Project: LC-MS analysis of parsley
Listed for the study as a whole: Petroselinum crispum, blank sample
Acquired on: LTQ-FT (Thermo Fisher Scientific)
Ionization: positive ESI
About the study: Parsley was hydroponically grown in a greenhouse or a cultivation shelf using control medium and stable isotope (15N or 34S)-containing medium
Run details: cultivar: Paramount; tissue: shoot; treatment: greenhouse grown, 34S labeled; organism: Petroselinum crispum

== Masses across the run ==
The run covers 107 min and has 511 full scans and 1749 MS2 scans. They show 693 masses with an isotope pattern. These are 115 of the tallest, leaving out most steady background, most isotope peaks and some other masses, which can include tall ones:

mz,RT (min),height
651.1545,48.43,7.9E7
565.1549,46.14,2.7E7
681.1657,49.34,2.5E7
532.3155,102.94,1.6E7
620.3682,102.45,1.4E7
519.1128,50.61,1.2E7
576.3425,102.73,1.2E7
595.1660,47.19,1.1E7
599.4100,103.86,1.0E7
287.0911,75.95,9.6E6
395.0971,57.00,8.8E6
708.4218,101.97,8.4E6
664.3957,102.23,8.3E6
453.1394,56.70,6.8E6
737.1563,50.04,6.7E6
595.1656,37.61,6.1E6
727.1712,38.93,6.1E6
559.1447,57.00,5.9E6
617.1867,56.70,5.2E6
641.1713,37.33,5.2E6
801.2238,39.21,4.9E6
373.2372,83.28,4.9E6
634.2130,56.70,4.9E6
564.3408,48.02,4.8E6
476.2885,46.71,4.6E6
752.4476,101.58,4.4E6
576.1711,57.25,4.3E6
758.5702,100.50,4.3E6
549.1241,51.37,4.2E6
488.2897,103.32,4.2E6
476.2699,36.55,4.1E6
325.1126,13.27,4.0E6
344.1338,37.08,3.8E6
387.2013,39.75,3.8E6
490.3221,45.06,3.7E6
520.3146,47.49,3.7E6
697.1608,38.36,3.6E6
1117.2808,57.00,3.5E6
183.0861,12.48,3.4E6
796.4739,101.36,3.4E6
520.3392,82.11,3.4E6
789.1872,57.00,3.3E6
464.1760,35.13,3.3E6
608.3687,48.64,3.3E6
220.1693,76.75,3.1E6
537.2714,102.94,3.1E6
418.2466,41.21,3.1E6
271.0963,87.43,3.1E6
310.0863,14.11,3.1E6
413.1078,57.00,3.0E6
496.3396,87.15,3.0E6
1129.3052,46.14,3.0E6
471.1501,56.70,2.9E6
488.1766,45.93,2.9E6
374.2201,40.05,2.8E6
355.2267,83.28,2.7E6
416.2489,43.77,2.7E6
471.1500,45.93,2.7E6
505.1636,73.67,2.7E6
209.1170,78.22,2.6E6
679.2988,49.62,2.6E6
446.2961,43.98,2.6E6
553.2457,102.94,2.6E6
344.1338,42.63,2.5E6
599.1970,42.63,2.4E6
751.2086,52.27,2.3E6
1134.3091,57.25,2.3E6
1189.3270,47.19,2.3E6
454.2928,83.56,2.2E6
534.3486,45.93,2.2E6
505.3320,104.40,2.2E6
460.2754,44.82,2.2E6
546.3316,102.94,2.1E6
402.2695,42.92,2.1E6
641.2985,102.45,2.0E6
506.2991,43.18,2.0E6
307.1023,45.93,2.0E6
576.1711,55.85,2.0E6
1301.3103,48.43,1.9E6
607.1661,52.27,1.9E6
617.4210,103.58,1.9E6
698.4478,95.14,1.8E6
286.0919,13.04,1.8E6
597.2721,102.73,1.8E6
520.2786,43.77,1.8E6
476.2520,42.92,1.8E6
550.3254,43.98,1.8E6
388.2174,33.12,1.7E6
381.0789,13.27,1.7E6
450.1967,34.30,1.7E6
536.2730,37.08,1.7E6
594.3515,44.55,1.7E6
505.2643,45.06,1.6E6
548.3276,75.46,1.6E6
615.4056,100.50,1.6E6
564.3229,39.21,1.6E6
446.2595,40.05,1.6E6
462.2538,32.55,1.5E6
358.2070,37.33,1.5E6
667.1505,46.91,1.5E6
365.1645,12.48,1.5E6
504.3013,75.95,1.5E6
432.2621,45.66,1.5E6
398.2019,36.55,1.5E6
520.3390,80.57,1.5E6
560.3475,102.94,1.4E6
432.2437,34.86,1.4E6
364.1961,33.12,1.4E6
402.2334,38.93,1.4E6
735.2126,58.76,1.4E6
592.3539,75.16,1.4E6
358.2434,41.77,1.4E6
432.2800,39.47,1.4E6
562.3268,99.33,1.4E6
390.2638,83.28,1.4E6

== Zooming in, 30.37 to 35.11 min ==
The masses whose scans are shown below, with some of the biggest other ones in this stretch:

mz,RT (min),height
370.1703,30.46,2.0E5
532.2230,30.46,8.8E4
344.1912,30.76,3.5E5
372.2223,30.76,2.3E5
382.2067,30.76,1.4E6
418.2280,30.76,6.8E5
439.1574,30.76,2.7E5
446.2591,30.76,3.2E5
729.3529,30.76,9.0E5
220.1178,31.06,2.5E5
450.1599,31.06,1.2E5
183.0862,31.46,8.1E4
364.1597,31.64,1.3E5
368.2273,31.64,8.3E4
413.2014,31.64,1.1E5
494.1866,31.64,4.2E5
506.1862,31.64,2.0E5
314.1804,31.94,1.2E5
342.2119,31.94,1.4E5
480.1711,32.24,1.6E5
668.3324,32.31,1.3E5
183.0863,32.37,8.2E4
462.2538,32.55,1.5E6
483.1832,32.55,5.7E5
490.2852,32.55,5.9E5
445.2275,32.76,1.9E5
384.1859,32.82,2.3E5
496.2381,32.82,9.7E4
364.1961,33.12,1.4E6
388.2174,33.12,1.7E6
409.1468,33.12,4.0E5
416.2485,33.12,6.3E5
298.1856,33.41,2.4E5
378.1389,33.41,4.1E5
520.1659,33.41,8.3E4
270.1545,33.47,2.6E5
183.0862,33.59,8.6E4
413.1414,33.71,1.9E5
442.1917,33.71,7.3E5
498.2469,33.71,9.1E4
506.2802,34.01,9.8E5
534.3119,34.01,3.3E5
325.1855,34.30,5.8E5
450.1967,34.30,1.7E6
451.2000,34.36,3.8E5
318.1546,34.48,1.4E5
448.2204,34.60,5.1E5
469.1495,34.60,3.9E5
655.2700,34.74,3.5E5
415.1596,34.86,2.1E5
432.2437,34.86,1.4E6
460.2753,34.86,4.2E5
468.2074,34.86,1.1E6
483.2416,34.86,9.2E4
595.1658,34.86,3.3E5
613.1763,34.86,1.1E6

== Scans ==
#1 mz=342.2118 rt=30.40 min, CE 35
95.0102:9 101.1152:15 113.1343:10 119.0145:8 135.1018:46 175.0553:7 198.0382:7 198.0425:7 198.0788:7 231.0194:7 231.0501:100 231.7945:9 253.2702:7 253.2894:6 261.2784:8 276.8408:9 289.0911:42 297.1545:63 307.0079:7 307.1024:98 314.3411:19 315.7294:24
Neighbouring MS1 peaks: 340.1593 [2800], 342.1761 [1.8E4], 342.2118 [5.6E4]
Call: Losses from the precursor: C2H7N to 297.1545. Formula: undetermined. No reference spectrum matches.

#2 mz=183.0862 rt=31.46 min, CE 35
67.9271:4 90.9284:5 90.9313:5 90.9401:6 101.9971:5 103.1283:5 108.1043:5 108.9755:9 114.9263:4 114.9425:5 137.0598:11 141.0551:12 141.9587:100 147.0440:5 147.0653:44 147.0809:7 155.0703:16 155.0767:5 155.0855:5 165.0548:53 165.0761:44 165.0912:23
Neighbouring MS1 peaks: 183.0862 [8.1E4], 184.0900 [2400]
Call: The ion is C6H15O6+. Much of the strong signal is not assigned to this ion.

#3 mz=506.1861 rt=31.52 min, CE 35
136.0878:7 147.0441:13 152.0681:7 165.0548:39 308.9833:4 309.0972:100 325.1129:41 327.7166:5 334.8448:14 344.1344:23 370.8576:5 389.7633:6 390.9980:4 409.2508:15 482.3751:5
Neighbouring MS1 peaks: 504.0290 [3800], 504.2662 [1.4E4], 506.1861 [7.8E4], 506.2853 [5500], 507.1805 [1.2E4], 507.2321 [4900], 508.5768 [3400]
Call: The ion is C21H32NO13+.
Peaks:
  147.0441 C9H7O2+
  165.0548 C9H9O3+
  309.0972 C15H17O7+
  325.1129 C12H21O10+
  344.1344 C15H22NO8+

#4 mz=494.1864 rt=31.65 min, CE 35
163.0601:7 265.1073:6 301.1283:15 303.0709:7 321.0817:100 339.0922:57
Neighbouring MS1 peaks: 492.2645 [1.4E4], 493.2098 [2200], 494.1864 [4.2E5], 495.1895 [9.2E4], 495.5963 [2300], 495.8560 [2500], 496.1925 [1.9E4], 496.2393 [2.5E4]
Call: Likely formula C20H28O13 ([M+NH4]+, ion C20H32NO13+).
Peaks:
  163.0601 C6H11O5+
  265.1073 C14H17O5+
  301.1283 C14H21O7+
  303.0709 C12H15O9+
  321.0817 C12H17O10+
  339.0922 C12H19O11+

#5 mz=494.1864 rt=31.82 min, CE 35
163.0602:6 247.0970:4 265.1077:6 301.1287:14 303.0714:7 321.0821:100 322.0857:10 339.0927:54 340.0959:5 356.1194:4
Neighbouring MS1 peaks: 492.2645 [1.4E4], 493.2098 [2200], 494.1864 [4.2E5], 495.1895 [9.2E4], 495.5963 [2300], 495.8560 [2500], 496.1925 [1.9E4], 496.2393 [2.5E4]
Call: Likely formula C20H28O13 ([M+NH4]+, ion C20H32NO13+).
Peaks:
  163.0602 C6H11O5+
  247.0970 C14H15O4+
  265.1077 C14H17O5+
  301.1287 C14H21O7+
  303.0714 C12H15O9+
  321.0821 C12H17O10+
  339.0927 C12H19O11+
  356.1194 C12H22NO11+

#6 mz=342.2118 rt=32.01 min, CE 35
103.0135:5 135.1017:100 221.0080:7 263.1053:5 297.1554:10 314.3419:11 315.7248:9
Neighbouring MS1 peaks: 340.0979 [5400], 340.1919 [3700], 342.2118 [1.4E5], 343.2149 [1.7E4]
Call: Tentative formulas, best first: C14H32NO8+ 0.19. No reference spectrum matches.

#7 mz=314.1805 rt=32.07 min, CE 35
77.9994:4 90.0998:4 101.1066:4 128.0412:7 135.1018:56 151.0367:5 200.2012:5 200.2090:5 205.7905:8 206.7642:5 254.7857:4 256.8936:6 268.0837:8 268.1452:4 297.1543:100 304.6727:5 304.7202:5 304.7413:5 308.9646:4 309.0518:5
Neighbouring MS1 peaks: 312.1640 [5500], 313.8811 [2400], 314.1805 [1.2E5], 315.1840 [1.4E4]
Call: Losses from the precursor: NH3 to 297.1543. Tentative formulas, best first: C12H28NO8+ 0.42. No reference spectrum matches.

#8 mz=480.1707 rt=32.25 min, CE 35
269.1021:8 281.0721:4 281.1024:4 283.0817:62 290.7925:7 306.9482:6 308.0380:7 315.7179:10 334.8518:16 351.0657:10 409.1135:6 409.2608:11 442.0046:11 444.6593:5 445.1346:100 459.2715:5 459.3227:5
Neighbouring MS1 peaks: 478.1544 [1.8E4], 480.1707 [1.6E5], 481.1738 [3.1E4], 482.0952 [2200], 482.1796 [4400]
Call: Tentatively O=C(OCC1OC(OC2(CO)OC(CO)C(O)C2O)C(O)C(O)C1O)c1ccc(O)cc1 or a related isomer (C19H26O13, [M+NH4]+).
Peaks:
  269.1021 C13H17O6+
  281.1024 C14H17O6+
  283.0817 C13H15O7+
  409.1135 C19H21O10+
  445.1346 C19H25O12+ (loss of H2O + NH3)
Possible structures for C19H26O13 [M+NH4]+ (probability):
  O=C(OCC1OC(OC2(CO)OC(CO)C(O)C2O)C(O)C(O)C1O)c1ccc(O)cc1, p=31%
  none of these, p=69%

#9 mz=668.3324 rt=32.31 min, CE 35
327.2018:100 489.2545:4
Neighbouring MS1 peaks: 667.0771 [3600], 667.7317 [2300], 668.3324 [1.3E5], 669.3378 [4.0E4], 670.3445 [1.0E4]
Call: Tentative formulas, best first: C30H56NO11P2+ 0.45; C35H52NNaO8P+ 0.16. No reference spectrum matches.

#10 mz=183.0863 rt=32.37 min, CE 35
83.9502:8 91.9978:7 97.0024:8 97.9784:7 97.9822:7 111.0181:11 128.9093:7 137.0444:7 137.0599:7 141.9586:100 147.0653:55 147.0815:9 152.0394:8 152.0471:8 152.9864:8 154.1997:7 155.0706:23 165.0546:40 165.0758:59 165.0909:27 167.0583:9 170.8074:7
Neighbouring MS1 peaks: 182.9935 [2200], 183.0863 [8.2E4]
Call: The ion is C6H15O6+. Much of the strong signal is not assigned to this ion.

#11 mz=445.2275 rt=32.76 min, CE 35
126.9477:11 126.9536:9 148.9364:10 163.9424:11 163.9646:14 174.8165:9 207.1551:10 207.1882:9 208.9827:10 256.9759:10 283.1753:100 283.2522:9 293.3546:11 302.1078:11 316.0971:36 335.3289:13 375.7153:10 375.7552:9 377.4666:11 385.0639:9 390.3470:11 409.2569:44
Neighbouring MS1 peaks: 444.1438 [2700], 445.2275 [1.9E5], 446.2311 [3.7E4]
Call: Best ion formula, uncertain: C18H37O12+. Much of the strong signal is not assigned to this ion.

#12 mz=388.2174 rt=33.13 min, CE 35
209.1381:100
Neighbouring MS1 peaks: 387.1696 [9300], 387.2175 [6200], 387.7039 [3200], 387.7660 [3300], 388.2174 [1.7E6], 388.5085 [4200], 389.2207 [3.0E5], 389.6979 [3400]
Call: Best ion formula, uncertain: C15H34NO10+.
Peaks:
  209.1381 C9H21O5+

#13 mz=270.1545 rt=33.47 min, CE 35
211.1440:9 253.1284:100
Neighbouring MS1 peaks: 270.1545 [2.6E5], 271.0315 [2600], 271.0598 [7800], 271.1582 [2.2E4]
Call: Losses from the precursor: NH3 to 253.1284. Tentative formulas, best first: C10H24NO7+ 0.58. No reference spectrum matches.

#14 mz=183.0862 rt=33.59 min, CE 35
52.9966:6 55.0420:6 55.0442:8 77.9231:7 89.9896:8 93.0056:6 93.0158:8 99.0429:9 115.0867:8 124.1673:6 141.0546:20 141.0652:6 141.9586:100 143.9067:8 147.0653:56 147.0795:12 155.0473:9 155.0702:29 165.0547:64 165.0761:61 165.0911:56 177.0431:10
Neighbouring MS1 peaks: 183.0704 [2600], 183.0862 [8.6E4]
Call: The ion is C6H15O6+. Much of the strong signal is not assigned to this ion.

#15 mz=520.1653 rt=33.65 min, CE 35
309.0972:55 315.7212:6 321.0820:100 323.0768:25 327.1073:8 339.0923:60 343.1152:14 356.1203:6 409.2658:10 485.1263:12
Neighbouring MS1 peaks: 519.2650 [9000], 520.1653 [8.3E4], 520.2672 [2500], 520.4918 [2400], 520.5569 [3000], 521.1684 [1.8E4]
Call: Likely formula C21H26O14 ([M+NH4]+, ion C21H30NO14+).
Peaks:
  309.0972 C15H17O7+
  321.0820 C12H17O10+
  323.0768 C15H15O8+
  327.1073 C15H19O8+
  339.0923 C12H19O11+
  356.1203 C12H22NO11+

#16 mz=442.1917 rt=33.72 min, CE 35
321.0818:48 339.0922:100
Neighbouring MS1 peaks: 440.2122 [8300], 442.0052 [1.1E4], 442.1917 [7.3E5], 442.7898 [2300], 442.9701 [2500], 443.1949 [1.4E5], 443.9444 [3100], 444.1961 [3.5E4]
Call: Likely formula C17H28O12 ([M+NH4]+, ion C17H32NO12+).
Peaks:
  339.0922 C12H19O11+

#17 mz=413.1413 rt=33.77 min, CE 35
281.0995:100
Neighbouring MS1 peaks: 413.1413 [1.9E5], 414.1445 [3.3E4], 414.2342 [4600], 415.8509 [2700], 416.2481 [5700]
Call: Tentatively N6-Threonylcarbamoyladenosine, CC(O)C(NC(=O)Nc1ncnc2c1ncn2C1OC(CO)C(O)C1O)C(=O)O or a related isomer (C15H20N6O8, [M+H]+).
Peaks:
  281.0995 C10H13N6O4+
Possible structures for C15H20N6O8 [M+H]+ (probability):
  N6-Threonylcarbamoyladenosine, CC(O)C(NC(=O)Nc1ncnc2c1ncn2C1OC(CO)C(O)C1O)C(=O)O, p=27%
  none of these, p=73%

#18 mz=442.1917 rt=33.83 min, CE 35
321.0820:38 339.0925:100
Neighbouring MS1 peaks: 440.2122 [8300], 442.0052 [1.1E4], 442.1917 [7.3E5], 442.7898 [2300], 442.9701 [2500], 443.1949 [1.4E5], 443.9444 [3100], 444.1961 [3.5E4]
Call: Likely formula C17H28O12 ([M+NH4]+, ion C17H32NO12+).
Peaks:
  339.0925 C12H19O11+

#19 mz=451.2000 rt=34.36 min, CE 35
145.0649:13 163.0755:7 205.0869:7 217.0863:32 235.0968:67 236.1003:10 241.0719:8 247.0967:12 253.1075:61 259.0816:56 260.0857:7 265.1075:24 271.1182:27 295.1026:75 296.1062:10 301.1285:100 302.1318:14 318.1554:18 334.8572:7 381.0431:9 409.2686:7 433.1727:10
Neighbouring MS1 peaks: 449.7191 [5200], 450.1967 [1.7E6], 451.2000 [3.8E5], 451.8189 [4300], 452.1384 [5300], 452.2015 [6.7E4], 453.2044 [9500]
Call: Tentative formulas, best first: C21H31N4O5S+ 0.11. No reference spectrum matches.

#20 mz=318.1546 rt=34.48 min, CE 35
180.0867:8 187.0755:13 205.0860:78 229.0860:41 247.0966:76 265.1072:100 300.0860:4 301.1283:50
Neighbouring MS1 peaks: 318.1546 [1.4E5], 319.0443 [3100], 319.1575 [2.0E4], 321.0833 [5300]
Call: Likely formula C14H20O7 ([M+NH4]+, ion C14H24NO7+).
Peaks:
  180.0867 C6H14NO5+
  187.0755 C12H11O2+
  205.0860 C12H13O3+
  229.0860 C14H13O3+
  247.0966 C14H15O4+
  265.1072 C14H17O5+ (loss of 2 H2O + NH3)
  301.1283 C14H21O7+ (loss of NH3)
Possible structures for C14H20O7 [M+NH4]+ (probability):
  OCCc1ccc(OC2OC(CO)C(O)C(O)C2O)cc1, p=31%
  Salidroside, OCC1OC(OCCc2ccc(O)cc2)C(O)C(O)C1O, p=7%
  none of these, p=62%

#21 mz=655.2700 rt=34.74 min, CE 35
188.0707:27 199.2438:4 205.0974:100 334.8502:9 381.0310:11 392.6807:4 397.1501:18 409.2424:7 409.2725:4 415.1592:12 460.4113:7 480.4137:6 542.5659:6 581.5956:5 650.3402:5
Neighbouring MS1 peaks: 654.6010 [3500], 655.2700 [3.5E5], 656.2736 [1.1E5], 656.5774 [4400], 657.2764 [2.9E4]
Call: Tentative formulas, best first: C30H43N2O14+ 0.11. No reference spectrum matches.

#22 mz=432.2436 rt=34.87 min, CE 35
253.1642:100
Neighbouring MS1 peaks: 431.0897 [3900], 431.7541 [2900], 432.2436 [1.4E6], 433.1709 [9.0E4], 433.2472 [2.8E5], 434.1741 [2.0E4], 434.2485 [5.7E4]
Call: Tentative formulas, best first: C17H38NO11+ 0.28. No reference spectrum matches.

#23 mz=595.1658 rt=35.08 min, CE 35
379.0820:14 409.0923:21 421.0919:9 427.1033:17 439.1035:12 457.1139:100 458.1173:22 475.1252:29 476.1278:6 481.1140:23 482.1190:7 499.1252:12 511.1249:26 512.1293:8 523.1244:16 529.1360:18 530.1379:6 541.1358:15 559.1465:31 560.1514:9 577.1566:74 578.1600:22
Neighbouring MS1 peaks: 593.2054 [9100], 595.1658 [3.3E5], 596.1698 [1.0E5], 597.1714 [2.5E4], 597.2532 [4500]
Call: The ion is C27H31O15+.
Peaks:
  427.1033 C22H19O9+
  457.1139 C23H21O10+
  475.1252 C23H23O11+
  481.1140 C25H21O10+
  499.1252 C25H23O11+
  511.1249 C26H23O11+
  523.1244 C27H23O11+
  529.1360 C26H25O12+
  541.1358 C27H25O12+ (loss of 3 H2O)
  559.1465 C27H27O13+ (loss of 2 H2O)
  577.1566 C27H29O14+ (loss of H2O)

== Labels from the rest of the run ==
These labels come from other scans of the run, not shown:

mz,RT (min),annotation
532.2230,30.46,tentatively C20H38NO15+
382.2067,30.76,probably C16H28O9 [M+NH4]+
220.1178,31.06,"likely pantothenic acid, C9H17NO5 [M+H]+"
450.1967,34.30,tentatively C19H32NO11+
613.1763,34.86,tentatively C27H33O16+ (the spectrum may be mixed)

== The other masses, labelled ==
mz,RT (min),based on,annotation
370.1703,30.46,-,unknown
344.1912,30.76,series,"probably a PEG-type polymer or detergent, one of a series 44.026 Da apart in neutral mass"
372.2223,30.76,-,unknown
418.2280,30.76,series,"probably a PEG-type polymer or detergent, one of a series 44.026 Da apart in neutral mass"
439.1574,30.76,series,"probably a PEG-type polymer or detergent, one of a series 44.026 Da apart in neutral mass"
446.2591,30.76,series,"probably a PEG-type polymer or detergent, one of a series 44.026 Da apart in neutral mass"
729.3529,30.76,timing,probably [2M+H]+ of the molecule that gives 382.2067 (C16H28O9)
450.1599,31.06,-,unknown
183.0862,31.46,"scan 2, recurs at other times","probably C6H15O6+ (the spectrum may be mixed) (perhaps background, or a peak's tail)"
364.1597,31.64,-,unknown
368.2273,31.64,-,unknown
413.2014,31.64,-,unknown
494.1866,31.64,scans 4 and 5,probably C20H28O13 [M+NH4]+
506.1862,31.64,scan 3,C21H32NO13+
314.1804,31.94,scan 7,unknown
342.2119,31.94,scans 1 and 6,unknown
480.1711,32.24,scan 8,"tentatively O=C(OCC1OC(OC2(CO)OC(CO)C(O)C2O)C(O)C(O)C1O)c1ccc(O)cc1 or an isomer, C19H26O13 [M+NH4]+"
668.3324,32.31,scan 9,unknown
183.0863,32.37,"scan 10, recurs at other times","probably C6H15O6+ (the spectrum may be mixed) (perhaps background, or a peak's tail)"
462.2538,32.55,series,"probably a PEG-type polymer or detergent, one of a series 44.026 Da apart in neutral mass"
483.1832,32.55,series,"probably a PEG-type polymer or detergent, one of a series 44.026 Da apart in neutral mass"
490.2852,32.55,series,"probably a PEG-type polymer or detergent, one of a series 44.026 Da apart in neutral mass"
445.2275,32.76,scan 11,tentatively C18H37O12+ (the spectrum may be mixed)
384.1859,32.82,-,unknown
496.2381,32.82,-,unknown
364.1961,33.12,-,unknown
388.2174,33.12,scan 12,"tentatively C15H34NO10+, in a PEG-type series, so probably a contaminant"
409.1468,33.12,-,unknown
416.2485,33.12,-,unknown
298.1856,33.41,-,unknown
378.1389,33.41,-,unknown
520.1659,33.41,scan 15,probably C21H26O14 [M+NH4]+
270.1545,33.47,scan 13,unknown
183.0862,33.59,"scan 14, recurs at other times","probably C6H15O6+ (the spectrum may be mixed) (perhaps background, or a peak's tail)"
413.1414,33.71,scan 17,"tentatively N6-Threonylcarbamoyladenosine or an isomer, C15H20N6O8 [M+H]+"
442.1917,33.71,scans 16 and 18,probably C17H28O12 [M+NH4]+
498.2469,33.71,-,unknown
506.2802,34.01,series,"probably a PEG-type polymer or detergent, one of a series 44.026 Da apart in neutral mass"
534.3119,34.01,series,"probably a PEG-type polymer or detergent, one of a series 44.026 Da apart in neutral mass"
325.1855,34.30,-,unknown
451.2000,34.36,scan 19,unknown
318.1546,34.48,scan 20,probably C14H20O7 [M+NH4]+
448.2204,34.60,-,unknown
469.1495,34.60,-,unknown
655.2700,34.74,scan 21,unknown
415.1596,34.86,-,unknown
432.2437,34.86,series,"probably a PEG-type polymer or detergent, one of a series 44.026 Da apart in neutral mass"
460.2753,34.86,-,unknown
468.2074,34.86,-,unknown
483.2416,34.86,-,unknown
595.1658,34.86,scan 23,C27H31O15+

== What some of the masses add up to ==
- At 30.76 min, 2 masses probably come from one molecule, C16H28O9: 382.2067 [M+NH4]+ and 729.3529 [2M+H]+.